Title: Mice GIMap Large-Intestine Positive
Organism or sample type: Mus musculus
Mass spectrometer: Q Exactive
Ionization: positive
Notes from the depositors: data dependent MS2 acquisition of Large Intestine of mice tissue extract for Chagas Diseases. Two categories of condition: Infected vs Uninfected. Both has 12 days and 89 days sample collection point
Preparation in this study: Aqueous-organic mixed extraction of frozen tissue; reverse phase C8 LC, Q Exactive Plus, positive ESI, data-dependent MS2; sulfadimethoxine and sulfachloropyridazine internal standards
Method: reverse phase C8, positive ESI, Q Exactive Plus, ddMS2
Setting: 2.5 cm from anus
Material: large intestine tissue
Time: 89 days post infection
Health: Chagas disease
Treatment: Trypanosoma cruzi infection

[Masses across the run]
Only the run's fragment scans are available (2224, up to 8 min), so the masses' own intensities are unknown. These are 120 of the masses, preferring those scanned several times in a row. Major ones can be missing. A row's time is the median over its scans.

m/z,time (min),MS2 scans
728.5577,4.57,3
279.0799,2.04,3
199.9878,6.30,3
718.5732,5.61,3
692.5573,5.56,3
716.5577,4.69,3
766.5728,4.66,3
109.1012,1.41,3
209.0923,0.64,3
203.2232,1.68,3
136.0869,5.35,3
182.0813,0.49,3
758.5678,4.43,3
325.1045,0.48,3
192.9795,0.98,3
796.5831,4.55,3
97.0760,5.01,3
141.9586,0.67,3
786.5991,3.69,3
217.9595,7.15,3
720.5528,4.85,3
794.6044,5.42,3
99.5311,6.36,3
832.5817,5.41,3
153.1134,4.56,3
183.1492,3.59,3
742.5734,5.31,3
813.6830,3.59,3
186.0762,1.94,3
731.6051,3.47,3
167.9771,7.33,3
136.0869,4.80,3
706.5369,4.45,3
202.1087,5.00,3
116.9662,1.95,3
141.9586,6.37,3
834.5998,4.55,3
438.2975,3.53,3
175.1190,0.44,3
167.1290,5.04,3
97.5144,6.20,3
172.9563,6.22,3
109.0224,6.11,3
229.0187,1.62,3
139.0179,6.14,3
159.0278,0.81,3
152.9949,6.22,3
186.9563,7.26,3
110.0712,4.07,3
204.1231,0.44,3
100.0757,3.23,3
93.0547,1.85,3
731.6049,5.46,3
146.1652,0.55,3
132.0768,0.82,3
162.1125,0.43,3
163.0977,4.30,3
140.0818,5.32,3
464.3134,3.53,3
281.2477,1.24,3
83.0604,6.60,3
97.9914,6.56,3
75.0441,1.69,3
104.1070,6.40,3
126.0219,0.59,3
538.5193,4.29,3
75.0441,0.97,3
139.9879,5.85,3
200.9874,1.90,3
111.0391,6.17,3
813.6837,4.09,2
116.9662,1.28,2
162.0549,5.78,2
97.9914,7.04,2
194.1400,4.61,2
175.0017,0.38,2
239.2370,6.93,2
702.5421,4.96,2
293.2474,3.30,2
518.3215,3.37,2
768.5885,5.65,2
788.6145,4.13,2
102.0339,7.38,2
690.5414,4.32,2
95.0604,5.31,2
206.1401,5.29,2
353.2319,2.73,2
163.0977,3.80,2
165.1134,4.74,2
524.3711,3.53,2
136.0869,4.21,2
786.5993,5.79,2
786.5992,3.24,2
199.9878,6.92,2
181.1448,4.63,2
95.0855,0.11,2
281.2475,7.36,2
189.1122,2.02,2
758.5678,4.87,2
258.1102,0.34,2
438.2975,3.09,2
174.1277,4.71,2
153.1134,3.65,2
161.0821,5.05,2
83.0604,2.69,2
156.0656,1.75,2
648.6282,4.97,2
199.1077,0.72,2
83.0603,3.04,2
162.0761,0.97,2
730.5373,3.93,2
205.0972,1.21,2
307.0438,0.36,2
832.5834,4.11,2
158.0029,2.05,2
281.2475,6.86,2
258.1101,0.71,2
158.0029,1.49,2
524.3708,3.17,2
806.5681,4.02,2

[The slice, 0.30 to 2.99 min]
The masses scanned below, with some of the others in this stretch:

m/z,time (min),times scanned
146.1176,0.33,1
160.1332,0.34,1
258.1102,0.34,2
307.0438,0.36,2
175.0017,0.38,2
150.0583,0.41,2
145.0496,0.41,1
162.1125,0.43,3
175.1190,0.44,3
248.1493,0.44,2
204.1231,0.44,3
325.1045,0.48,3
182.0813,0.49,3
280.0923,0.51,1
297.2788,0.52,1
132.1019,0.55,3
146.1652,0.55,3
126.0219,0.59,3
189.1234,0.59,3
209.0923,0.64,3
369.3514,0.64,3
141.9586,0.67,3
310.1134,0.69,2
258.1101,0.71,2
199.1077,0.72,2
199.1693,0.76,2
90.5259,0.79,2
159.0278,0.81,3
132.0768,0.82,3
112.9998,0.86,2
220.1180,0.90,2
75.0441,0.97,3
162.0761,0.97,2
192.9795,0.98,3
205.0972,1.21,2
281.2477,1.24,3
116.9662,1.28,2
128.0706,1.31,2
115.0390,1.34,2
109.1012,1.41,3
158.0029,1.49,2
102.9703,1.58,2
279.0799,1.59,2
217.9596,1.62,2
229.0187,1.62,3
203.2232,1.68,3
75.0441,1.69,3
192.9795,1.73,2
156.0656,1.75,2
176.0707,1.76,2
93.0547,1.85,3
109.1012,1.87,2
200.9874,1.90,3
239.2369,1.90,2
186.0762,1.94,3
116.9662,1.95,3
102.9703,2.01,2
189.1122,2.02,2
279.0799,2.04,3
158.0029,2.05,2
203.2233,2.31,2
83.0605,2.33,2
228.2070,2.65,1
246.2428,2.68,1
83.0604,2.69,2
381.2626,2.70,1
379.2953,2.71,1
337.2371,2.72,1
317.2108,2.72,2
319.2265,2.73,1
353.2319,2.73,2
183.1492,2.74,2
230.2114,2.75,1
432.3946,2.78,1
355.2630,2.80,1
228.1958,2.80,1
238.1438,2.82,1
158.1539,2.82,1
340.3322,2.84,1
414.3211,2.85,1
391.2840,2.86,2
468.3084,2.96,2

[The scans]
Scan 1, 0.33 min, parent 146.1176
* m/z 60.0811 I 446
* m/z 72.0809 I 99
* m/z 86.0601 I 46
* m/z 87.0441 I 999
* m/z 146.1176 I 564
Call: Ion formula C7H16NO2+; adduct and structure open.
Fragment ions: 60.0811: C3H10N+ | 72.0809: C4H10N+ | 86.0601: C4H8NO+ | 87.0441: C4H7O2+ | 146.1176: C7H16NO2+ (precursor)

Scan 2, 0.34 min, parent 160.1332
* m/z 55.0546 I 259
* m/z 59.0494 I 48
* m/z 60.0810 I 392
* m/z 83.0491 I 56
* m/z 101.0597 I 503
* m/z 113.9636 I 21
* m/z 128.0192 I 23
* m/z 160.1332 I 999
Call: Ion formula C8H18NO2+; adduct and structure open.
Fragment ions: 55.0546: C4H7+ | 59.0494: C3H7O+ | 60.0810: C3H10N+ | 83.0491: C5H7O+ | 101.0597: C5H9O2+ | 160.1332: C8H18NO2+ (precursor)

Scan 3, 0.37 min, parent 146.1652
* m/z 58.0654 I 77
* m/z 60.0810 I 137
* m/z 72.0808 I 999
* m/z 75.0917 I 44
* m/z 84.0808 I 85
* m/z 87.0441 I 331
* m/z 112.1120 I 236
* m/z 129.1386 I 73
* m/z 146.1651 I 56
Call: [M+H]+, C7H19N3, C(N)CCNCCCCN, spermidine [level 2] Isomers are not excluded. (Organic nitrogen compounds / Organonitrogen compounds).
Fragment ions: 58.0654: C3H8N+ | 72.0808: C4H10N+ (piece *CCCCN) | 75.0917: C3H11N2+ | 129.1386: C7H17N2+ | 146.1651: C7H20N3+ (precursor)

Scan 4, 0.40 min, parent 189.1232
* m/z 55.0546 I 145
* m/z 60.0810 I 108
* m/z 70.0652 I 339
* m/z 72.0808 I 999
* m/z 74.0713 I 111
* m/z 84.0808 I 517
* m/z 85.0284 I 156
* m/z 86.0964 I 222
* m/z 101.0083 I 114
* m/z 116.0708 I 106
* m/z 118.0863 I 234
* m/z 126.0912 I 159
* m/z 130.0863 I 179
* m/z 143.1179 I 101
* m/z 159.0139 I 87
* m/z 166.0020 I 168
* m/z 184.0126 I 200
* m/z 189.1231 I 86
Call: Likely formula C8H16N2O3 ([M+H]+, ion C8H17N2O3+).
Fragment ions: 55.0546: C4H7+ | 60.0810: C3H10N+ | 70.0652: C4H8N+ | 72.0808: C4H10N+ | 84.0808: C5H10N+ | 85.0284: C4H5O2+ | 86.0964: C5H12N+ | 116.0708: C5H10NO2+ | 118.0863: C5H12NO2+ | 126.0912: C7H12NO+ | 130.0863: C6H12NO2+ | 143.1179: C7H15N2O+ | 189.1231: C8H17N2O3+ (precursor)

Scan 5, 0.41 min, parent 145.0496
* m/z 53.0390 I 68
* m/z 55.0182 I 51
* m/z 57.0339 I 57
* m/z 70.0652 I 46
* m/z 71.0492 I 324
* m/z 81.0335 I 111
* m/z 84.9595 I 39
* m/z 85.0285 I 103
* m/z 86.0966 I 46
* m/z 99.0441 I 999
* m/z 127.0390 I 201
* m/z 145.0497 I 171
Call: Ion formula C6H9O4+; adduct and structure open.
Fragment ions: 53.0390: C4H5+ | 55.0182: C3H3O+ | 57.0339: C3H5O+ | 71.0492: C4H7O+ | 81.0335: C5H5O+ | 85.0285: C4H5O2+ | 99.0441: C5H7O2+ | 127.0390: C6H7O3+ | 145.0497: C6H9O4+ (precursor)

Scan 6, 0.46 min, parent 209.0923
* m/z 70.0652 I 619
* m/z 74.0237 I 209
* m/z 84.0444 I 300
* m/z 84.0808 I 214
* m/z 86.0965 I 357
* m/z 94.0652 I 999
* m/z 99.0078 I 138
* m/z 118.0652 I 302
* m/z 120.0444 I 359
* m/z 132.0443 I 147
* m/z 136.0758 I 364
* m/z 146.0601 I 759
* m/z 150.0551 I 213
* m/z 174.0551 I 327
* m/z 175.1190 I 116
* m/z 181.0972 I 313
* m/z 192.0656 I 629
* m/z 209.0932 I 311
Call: Formula C10H12N2O3, ion [M+H]+. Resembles Kynurenine (Nc1ccccc1C(=O)CC(N)C(=O)O) but not peak for peak; possibly an isomer. Compound class: Organooxygen compounds.
Fragment ions: 74.0237: C2H4NO2+ | 94.0652: C6H8N+ | 99.0078: C4H3O3+ | 118.0652: C8H8N+ | 120.0444: C7H6NO+ | 132.0443: C8H6NO+ | 136.0758: C8H10NO+ | 146.0601: C9H8NO+ | 150.0551: C8H8NO2+ | 174.0551: C10H8NO2+ | 192.0656: C10H10NO3+ | 209.0932: C10H13N2O3+ (precursor)

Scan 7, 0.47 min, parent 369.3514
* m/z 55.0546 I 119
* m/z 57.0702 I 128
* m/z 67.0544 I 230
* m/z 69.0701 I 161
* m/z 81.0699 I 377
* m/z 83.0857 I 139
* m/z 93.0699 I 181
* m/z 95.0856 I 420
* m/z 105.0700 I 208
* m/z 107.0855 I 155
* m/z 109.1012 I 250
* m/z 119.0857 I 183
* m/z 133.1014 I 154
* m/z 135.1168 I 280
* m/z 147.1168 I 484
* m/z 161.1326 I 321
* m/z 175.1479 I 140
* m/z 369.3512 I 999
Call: The ion is best explained as C27H45+.
Fragment ions: 55.0546: C4H7+ | 57.0702: C4H9+ | 67.0544: C5H7+ | 69.0701: C5H9+ | 81.0699: C6H9+ | 83.0857: C6H11+ | 93.0699: C7H9+ | 95.0856: C7H11+ | 105.0700: C8H9+ | 107.0855: C8H11+ | 109.1012: C8H13+ | 119.0857: C9H11+ | 133.1014: C10H13+ | 135.1168: C10H15+ | 147.1168: C11H15+ | 161.1326: C12H17+ | 175.1479: C13H19+ | 369.3512: C27H45+ (precursor)

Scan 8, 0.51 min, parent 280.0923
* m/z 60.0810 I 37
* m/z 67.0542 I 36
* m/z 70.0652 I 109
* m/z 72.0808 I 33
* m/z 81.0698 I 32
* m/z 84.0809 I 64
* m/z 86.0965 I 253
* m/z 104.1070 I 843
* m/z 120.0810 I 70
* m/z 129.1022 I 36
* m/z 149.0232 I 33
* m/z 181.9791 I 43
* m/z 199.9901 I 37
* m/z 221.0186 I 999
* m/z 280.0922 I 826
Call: C8H20NO6P, seen as [M+Na]+. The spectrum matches Glycero-3-phosphocholine, O=P([O-])(OCC[N+](C)(C)C)OCC(O)CO (MSI level 2). Isomers are not excluded. Belongs to Glycerophospholipids.
Fragment ions: 60.0810: C3H10N+ protonated trimethylamine | 86.0965: C5H12N+ | 104.1070: C5H14NO+ choline | 221.0186: C5H11NaO6P+ (piece *CCOP(=O)([O-])OCC(O)CO) | 280.0922: C8H20NNaO6P+ (precursor)

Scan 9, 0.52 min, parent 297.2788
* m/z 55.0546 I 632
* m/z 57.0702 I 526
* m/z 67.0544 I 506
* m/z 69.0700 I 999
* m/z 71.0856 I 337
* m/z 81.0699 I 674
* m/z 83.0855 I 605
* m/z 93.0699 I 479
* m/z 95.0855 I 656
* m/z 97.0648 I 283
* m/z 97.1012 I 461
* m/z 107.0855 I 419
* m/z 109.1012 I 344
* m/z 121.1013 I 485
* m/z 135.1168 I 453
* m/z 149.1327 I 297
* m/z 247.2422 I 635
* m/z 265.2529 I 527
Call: Formula only (level 4): C19H36O2, [M+H]+.
Fragment ions: 55.0546: C4H7+ | 57.0702: C4H9+ | 67.0544: C5H7+ | 69.0700: C5H9+ | 71.0856: C5H11+ | 81.0699: C6H9+ | 83.0855: C6H11+ | 93.0699: C7H9+ | 95.0855: C7H11+ | 97.0648: C6H9O+ | 97.1012: C7H13+ | 107.0855: C8H11+ | 109.1012: C8H13+ | 121.1013: C9H13+ | 135.1168: C10H15+ | 149.1327: C11H17+ | 247.2422: C18H31+ | 265.2529: C18H33O+

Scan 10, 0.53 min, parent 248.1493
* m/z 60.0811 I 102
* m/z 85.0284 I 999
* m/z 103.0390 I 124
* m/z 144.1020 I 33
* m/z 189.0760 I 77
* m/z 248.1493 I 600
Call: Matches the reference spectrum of CAR 4:0;O: C11H21NO5, ion [M+H]+. Only the carbons, unsaturation and extra oxygens of the chain are known. (acylcarnitine).
Fragment ions: 60.0811: C3H10N+ | 85.0284: C4H5O2+ | 103.0390: C4H7O3+ | 144.1020: C7H14NO2+ | 189.0760: C8H13O5+ | 248.1493: C11H22NO5+ (precursor)

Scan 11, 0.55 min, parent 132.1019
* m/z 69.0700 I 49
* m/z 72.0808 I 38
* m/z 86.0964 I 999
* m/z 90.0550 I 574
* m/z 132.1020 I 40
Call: Ion formula C6H14NO2+; adduct and structure open. Class: Carboxylic acids and derivatives.
Fragment ions: 69.0700: C5H9+ | 86.0964: C5H12N+ | 90.0550: C3H8NO2+ | 132.1020: C6H14NO2+ (precursor)

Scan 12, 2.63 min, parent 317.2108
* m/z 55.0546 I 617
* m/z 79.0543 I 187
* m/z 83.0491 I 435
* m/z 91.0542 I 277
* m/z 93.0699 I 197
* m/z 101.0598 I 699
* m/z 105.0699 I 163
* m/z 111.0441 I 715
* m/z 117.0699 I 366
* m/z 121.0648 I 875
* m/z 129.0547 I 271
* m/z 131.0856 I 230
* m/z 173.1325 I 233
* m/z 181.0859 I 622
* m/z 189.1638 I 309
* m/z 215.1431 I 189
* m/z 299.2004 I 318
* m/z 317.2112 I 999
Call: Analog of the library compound (CCC=CCC(O)C=CC1C(O)CC2OC(=CCCCC(=O)O)CC21); mass difference -34.0055, -H2O2. So [M+H]+ of C20H28O3. Treat the relationship as a lead only.
Fragment ions: 55.0546: C4H7+ | 79.0543: C6H7+ | 83.0491: C5H7O+ | 91.0542: C7H7+ | 93.0699: C7H9+ | 101.0598: C5H9O2+ | 105.0699: C8H9+ | 111.0441: C6H7O2+ | 117.0699: C9H9+ | 121.0648: C8H9O+ | 129.0547: C6H9O3+ | 131.0856: C10H11+ | 181.0859: C10H13O3+ | 299.2004: C20H27O2+ | 317.2112: C20H29O3+ (precursor)

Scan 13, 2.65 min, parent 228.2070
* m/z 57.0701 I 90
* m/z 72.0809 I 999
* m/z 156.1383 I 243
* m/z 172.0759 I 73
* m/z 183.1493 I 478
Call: Ion formula C12H26N3O+; adduct and structure open.
Fragment ions: 57.0701: C4H9+ | 72.0809: C4H10N+ | 156.1383: C9H18NO+ | 183.1493: C10H19N2O+

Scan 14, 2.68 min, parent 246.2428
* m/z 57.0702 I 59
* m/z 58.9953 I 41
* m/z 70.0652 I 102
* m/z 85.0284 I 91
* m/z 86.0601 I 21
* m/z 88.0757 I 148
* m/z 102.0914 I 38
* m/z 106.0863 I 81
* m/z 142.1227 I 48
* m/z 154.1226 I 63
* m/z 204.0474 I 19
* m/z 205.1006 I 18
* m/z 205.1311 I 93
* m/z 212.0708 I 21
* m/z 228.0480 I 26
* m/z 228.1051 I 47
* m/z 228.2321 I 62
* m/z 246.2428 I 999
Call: Ion formula C14H32NO2+; adduct and structure open.
Fragment ions: 57.0702: C4H9+ | 228.2321: C14H30NO+ | 246.2428: C14H32NO2+ (precursor)

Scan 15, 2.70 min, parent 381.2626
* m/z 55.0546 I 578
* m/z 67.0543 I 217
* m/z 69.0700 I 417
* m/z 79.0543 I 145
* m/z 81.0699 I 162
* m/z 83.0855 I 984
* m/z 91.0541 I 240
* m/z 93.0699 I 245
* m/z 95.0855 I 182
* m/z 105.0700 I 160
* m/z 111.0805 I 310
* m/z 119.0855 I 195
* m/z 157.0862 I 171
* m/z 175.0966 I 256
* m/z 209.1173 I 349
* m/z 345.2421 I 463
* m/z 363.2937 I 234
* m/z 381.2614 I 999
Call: Ion formula C22H37O5+; adduct and structure open. Class: Fatty Acyls.
Fragment ions: 55.0546: C4H7+ | 67.0543: C5H7+ | 69.0700: C5H9+ | 79.0543: C6H7+ | 81.0699: C6H9+ | 83.0855: C6H11+ | 91.0541: C7H7+ | 93.0699: C7H9+ | 95.0855: C7H11+ | 105.0700: C8H9+ | 111.0805: C7H11O+ | 119.0855: C9H11+ | 157.0862: C8H13O3+ | 175.0966: C8H15O4+ | 209.1173: C12H17O3+ | 345.2421: C22H33O3+ | 381.2614: C22H37O5+ (precursor)

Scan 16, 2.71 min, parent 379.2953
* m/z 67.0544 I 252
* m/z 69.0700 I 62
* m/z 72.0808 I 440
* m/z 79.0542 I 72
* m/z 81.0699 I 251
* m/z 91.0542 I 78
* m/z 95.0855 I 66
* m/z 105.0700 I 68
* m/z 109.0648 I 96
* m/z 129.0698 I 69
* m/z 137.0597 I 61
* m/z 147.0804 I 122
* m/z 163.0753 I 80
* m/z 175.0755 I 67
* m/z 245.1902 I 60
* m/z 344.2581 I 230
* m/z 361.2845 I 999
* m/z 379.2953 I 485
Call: Likely formula C22H38N2O3 ([M+H]+, ion C22H39N2O3+).
Fragment ions: 67.0544: C5H7+ | 69.0700: C5H9+ | 72.0808: C4H10N+ | 79.0542: C6H7+ | 81.0699: C6H9+ | 91.0542: C7H7+ | 95.0855: C7H11+ | 105.0700: C8H9+ | 109.0648: C7H9O+ | 129.0698: C10H9+ | 137.0597: C8H9O2+ | 147.0804: C10H11O+ | 163.0753: C10H11O2+ | 175.0755: C11H11O2+ | 245.1902: C17H25O+ | 344.2581: C22H34NO2+ | 361.2845: C22H37N2O2+ | 379.2953: C22H39N2O3+ (precursor)

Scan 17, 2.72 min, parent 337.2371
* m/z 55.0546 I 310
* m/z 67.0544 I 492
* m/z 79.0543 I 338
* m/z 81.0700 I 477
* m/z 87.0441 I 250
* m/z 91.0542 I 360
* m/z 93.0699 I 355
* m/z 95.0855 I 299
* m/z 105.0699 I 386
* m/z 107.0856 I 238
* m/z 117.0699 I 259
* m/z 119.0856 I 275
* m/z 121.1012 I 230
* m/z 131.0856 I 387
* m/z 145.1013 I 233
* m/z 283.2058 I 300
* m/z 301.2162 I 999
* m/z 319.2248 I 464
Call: Ion formula C20H33O4+; adduct and structure open.
Fragment ions: 55.0546: C4H7+ | 67.0544: C5H7+ | 79.0543: C6H7+ | 81.0700: C6H9+ | 87.0441: C4H7O2+ | 91.0542: C7H7+ | 93.0699: C7H9+ | 95.0855: C7H11+ | 105.0699: C8H9+ | 107.0856: C8H11+ | 117.0699: C9H9+ | 119.0856: C9H11+ | 121.1012: C9H13+ | 131.0856: C10H11+ | 145.1013: C11H13+ | 283.2058: C20H27O+ | 301.2162: C20H29O2+

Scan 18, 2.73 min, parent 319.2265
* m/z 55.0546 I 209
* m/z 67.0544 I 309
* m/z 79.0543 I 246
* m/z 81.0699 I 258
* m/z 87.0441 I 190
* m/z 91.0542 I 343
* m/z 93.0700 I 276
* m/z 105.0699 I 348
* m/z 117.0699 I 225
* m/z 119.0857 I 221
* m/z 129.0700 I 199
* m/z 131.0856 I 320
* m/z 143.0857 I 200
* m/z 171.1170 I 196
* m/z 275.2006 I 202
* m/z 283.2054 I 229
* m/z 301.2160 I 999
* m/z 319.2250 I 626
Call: Ion formula C20H31O3+; adduct and structure open.
Fragment ions: 55.0546: C4H7+ | 67.0544: C5H7+ | 79.0543: C6H7+ | 81.0699: C6H9+ | 87.0441: C4H7O2+ | 91.0542: C7H7+ | 93.0700: C7H9+ | 105.0699: C8H9+ | 117.0699: C9H9+ | 119.0857: C9H11+ | 129.0700: C10H9+ | 131.0856: C10H11+ | 143.0857: C11H11+ | 171.1170: C13H15+ | 275.2006: C18H27O2+ | 283.2054: C20H27O+ | 301.2160: C20H29O2+ | 319.2250: C20H31O3+ (precursor)

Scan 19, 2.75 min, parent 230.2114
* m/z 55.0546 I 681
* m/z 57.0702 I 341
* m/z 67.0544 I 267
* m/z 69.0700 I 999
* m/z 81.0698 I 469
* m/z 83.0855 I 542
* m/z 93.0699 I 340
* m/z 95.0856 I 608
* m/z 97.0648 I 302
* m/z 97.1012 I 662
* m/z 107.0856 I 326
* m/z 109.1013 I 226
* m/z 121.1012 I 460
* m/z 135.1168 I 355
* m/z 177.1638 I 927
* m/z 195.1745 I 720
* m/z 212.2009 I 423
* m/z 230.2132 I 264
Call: Likely formula C13H27NO2 ([M+H]+, ion C13H28NO2+). Class: Fatty Acyls.
Fragment ions: 55.0546: C4H7+ | 57.0702: C4H9+ | 67.0544: C5H7+ | 69.0700: C5H9+ | 81.0698: C6H9+ | 83.0855: C6H11+ | 93.0699: C7H9+ | 95.0856: C7H11+ | 97.0648: C6H9O+ | 97.1012: C7H13+ | 107.0856: C8H11+ | 109.1013: C8H13+ | 121.1012: C9H13+ | 135.1168: C10H15+ | 177.1638: C13H21+ | 195.1745: C13H23O+ | 212.2009: C13H26NO+ | 230.2132: C13H28NO2+ (precursor)
Structure candidates for C13H27NO2 [M+H]+, most likely first: NC(=O)CCCCCCCCCCCCO (in silico): 0.07 | 13-amino-tridecanoic acid, NCCCCCCCCCCCCC(=O)O: 0.05 | 12-aminotridecanoic acid, CC(N)CCCCCCCCCCC(=O)O: 0.05 | something else: 0.83

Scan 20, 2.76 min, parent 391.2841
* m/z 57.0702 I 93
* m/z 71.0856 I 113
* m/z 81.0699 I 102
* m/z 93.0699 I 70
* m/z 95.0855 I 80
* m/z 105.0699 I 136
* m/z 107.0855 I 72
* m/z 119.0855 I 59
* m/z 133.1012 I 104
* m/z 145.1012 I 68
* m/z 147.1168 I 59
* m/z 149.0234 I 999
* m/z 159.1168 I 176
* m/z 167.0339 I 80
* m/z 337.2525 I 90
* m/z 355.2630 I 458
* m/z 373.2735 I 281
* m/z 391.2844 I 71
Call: Ion formula C24H39O4+; adduct and structure open. Class: Steroids and steroid derivatives.
Fragment ions: 57.0702: C4H9+ | 71.0856: C5H11+ | 81.0699: C6H9+ | 93.0699: C7H9+ | 95.0855: C7H11+ | 105.0699: C8H9+ | 107.0855: C8H11+ | 119.0855: C9H11+ | 133.1012: C10H13+ | 145.1012: C11H13+ | 147.1168: C11H15+ | 149.0234: C8H5O3+ | 159.1168: C12H15+ | 167.0339: C8H7O4+ | 337.2525: C24H33O+ | 355.2630: C24H35O2+ | 373.2735: C24H37O3+ | 391.2844: C24H39O4+ (precursor)

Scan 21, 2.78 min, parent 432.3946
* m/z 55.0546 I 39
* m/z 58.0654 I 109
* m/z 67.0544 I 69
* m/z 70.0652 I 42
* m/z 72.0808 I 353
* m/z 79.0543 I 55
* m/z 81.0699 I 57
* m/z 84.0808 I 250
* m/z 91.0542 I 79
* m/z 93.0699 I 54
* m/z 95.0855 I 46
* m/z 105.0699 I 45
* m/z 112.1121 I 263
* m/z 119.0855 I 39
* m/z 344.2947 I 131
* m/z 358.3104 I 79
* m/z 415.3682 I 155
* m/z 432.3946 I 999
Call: Likely formula C27H49N3O ([M+H]+, ion C27H50N3O+). Class: Carboxylic acids and derivatives.
Fragment ions: 55.0546: C4H7+ | 58.0654: C3H8N+ | 67.0544: C5H7+ | 70.0652: C4H8N+ | 72.0808: C4H10N+ | 79.0543: C6H7+ | 81.0699: C6H9+ | 84.0808: C5H10N+ | 91.0542: C7H7+ | 93.0699: C7H9+ | 95.0855: C7H11+ | 105.0699: C8H9+ | 112.1121: C7H14N+ | 119.0855: C9H11+ | 344.2947: C23H38NO+ | 358.3104: C24H40NO+ | 415.3682: C27H47N2O+ | 432.3946: C27H50N3O+ (precursor)

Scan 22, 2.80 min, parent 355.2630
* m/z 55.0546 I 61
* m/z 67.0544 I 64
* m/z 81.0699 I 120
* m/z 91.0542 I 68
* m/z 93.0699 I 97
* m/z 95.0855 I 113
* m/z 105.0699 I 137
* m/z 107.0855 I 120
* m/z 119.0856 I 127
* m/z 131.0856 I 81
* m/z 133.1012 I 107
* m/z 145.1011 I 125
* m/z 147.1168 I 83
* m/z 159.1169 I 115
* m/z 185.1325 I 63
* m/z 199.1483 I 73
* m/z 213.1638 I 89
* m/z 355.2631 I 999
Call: Ion formula C24H35O2+; adduct and structure open. Class: Steroids and steroid derivatives.
Fragment ions: 55.0546: C4H7+ | 67.0544: C5H7+ | 81.0699: C6H9+ | 91.0542: C7H7+ | 93.0699: C7H9+ | 95.0855: C7H11+ | 105.0699: C8H9+ | 107.0855: C8H11+ | 119.0856: C9H11+ | 131.0856: C10H11+ | 133.1012: C10H13+ | 145.1011: C11H13+ | 147.1168: C11H15+ | 159.1169: C12H15+ | 185.1325: C14H17+ | 199.1483: C15H19+ | 213.1638: C16H21+ | 355.2631: C24H35O2+ (precursor)
Structure candidates for C24H38O4 [M+H-2H2O]+, most likely first: Apocholic acid, CC(CCC(=O)O)C1CCC2=C3CCC4CC(O)CCC4(C)C3CC(O)C21C: 0.25 | CC(CCC(=O)O)C1CCC2C3C(O)CC4CCC=CC4(C)C3CC(O)C12C: 0.11 | something else: 0.64

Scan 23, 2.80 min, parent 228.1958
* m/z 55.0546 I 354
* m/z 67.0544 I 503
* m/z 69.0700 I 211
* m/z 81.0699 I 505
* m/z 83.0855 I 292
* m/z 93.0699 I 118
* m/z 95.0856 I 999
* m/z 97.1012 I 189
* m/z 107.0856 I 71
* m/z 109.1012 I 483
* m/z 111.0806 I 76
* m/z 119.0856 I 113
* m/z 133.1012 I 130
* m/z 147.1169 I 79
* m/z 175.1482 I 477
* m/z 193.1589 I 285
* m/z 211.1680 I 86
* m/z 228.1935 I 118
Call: Ion formula C13H26NO2+; adduct and structure open. Class: Fatty Acyls.
Fragment ions: 55.0546: C4H7+ | 67.0544: C5H7+ | 69.0700: C5H9+ | 81.0699: C6H9+ | 83.0855: C6H11+ | 93.0699: C7H9+ | 95.0856: C7H11+ | 97.1012: C7H13+ | 107.0856: C8H11+ | 109.1012: C8H13+ | 111.0806: C7H11O+ | 119.0856: C9H11+ | 133.1012: C10H13+ | 147.1169: C11H15+ | 175.1482: C13H19+ | 193.1589: C13H21O+ | 228.1935: C13H26NO2+ (precursor)

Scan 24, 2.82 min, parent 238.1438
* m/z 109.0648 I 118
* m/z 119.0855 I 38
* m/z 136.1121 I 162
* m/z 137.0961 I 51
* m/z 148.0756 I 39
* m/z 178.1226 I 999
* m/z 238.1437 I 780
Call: Likely formula C13H19NO3 ([M+H]+, ion C13H20NO3+). Class: Azoles.
Fragment ions: 109.0648: C7H9O+ | 136.1121: C9H14N+ | 137.0961: C9H13O+ | 178.1226: C11H16NO+ | 238.1437: C13H20NO3+ (precursor)

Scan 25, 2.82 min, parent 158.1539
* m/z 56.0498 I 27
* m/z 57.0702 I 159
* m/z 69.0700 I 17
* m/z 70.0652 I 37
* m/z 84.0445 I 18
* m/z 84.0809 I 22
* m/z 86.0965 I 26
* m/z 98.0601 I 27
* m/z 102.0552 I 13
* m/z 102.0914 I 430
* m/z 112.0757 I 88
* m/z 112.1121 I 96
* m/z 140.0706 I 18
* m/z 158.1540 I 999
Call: Likely formula C9H19NO ([M+H]+, ion C9H20NO+).
Fragment ions: 56.0498: C3H6N+ | 57.0702: C4H9+ | 69.0700: C5H9+ | 70.0652: C4H8N+ | 84.0809: C5H10N+ | 86.0965: C5H12N+ | 102.0914: C5H12NO+ | 112.1121: C7H14N+ | 158.1540: C9H20NO+ (precursor)
Structure candidates for C9H19NO [M+H]+, most likely first: N,N-dibutylformamide, CCCCN(C=O)CCCC: 0.12 | N-(2-methylpropyl)pentanamide, CCCCC(=O)NCC(C)C: 0.04 | something else: 0.84

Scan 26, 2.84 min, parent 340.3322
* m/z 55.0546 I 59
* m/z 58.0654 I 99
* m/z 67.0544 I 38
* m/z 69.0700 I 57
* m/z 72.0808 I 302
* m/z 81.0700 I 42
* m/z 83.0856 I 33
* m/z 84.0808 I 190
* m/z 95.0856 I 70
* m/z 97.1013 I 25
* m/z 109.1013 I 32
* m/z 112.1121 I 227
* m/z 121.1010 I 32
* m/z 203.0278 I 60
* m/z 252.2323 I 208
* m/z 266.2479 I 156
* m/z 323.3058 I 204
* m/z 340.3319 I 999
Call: Likely formula C20H41N3O ([M+H]+, ion C20H42N3O+). Class: Carboximidic acids and derivatives.
Fragment ions: 55.0546: C4H7+ | 58.0654: C3H8N+ | 67.0544: C5H7+ | 69.0700: C5H9+ | 72.0808: C4H10N+ | 81.0700: C6H9+ | 83.0856: C6H11+ | 84.0808: C5H10N+ | 95.0856: C7H11+ | 97.1013: C7H13+ | 109.1013: C8H13+ | 112.1121: C7H14N+ | 121.1010: C9H13+ | 252.2323: C16H30NO+ | 266.2479: C17H32NO+ | 323.3058: C20H39N2O+ | 340.3319: C20H42N3O+ (precursor)

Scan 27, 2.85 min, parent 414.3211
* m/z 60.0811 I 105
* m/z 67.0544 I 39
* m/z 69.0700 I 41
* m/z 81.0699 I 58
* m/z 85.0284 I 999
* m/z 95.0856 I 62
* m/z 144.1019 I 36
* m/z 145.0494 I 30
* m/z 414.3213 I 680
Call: Fragments are those of a acylcarnitine. Mass fits CAR 16:1;O, C23H43NO5, as [M+H]+. The places of the oxygens and of any double bond are not determined.
Fragment ions: 60.0811: C3H10N+ | 69.0700: C5H9+ | 81.0699: C6H9+ | 85.0284: C4H5O2+ | 95.0856: C7H11+ | 414.3213: C23H44NO5+ (precursor)

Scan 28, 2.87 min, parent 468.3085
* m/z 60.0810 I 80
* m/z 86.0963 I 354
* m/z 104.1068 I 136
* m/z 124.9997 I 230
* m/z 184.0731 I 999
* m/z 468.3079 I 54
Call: LPC 14:0, C22H46NO7P, [M+H]+; lysophosphatidylcholine by its class-specific fragments. Branching and the place of the chain on the backbone are not determined.
Fragment ions: 60.0810: C3H10N+ | 86.0963: C5H12N+ | 104.1068: C5H14NO+ | 124.9997: C2H6O4P+ | 184.0731: C5H15NO4P+ | 468.3079: C22H47NO7P+ (precursor)

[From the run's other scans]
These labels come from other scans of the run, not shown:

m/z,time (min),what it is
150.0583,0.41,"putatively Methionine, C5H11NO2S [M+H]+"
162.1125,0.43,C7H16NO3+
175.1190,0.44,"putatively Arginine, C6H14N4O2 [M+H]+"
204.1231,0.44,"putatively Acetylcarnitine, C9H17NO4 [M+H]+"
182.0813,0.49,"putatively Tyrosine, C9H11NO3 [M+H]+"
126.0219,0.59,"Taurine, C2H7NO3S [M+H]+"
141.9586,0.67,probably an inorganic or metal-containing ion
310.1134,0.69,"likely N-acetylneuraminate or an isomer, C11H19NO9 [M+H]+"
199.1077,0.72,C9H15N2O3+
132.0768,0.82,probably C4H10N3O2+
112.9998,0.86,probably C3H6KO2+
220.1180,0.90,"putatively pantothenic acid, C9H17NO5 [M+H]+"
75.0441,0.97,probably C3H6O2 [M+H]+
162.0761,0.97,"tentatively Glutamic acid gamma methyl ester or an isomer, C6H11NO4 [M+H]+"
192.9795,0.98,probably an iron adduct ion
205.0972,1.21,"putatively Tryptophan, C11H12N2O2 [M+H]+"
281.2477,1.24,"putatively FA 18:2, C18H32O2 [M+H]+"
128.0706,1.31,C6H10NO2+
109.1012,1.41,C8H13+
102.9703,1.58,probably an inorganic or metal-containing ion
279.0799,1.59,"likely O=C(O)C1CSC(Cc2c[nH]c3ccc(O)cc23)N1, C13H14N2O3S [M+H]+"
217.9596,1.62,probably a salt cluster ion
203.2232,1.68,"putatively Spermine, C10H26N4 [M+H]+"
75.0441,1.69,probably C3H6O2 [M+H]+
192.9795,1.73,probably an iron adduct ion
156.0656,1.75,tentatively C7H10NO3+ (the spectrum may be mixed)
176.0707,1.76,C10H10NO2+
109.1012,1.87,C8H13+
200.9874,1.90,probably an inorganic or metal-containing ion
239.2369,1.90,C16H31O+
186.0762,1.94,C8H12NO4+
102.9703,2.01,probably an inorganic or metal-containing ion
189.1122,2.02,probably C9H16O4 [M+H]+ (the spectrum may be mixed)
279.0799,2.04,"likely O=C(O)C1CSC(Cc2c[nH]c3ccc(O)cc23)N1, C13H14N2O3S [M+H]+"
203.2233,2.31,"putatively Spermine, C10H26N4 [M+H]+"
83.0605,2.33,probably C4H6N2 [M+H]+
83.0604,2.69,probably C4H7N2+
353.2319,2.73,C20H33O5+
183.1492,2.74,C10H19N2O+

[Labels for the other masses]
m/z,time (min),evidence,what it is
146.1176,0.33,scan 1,C7H16NO2+
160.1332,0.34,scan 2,C8H18NO2+
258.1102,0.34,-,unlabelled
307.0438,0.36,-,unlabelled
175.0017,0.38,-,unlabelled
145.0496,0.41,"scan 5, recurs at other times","C6H9O4+ (perhaps background, or a peak's tail)"
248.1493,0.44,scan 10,"putatively CAR 4:0;O, C11H21NO5 [M+H]+"
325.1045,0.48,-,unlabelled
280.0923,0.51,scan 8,"putatively Glycero-3-phosphocholine, C8H20NO6P [M+Na]+"
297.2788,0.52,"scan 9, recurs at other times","probably C19H36O2 [M+H]+ (perhaps background, or a peak's tail)"
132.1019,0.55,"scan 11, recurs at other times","C6H14NO2+ (perhaps background, or a peak's tail)"
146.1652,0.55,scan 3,"putatively spermidine, C7H19N3 [M+H]+"
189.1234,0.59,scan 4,probably C8H16N2O3 [M+H]+
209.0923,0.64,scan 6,"tentatively Kynurenine or an isomer, C10H12N2O3 [M+H]+"
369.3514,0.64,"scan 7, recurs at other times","C27H45+ (perhaps background, or a peak's tail)"
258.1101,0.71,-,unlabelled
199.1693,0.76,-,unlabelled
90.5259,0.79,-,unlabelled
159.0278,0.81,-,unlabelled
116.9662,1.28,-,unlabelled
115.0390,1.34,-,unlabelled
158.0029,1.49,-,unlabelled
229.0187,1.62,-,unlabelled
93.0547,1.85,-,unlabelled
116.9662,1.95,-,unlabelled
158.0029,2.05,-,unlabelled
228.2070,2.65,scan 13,C12H26N3O+
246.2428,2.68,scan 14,C14H32NO2+
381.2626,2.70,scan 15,C22H37O5+
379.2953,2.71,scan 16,probably C22H38N2O3 [M+H]+
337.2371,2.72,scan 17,C20H33O4+
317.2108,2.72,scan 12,probably C20H28O3 [M+H]+
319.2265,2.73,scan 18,C20H31O3+
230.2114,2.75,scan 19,probably C13H27NO2 [M+H]+
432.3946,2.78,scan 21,probably C27H49N3O [M+H]+
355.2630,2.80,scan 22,C24H35O2+
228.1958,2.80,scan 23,C13H26NO2+
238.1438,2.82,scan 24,probably C13H19NO3 [M+H]+
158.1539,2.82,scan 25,probably C9H19NO [M+H]+
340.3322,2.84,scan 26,probably C20H41N3O [M+H]+
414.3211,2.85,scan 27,"CAR 16:1;O, C23H43NO5 [M+H]+"
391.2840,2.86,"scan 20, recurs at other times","C24H39O4+ (perhaps background, or a peak's tail)"
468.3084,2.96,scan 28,"LPC 14:0, C22H46NO7P [M+H]+"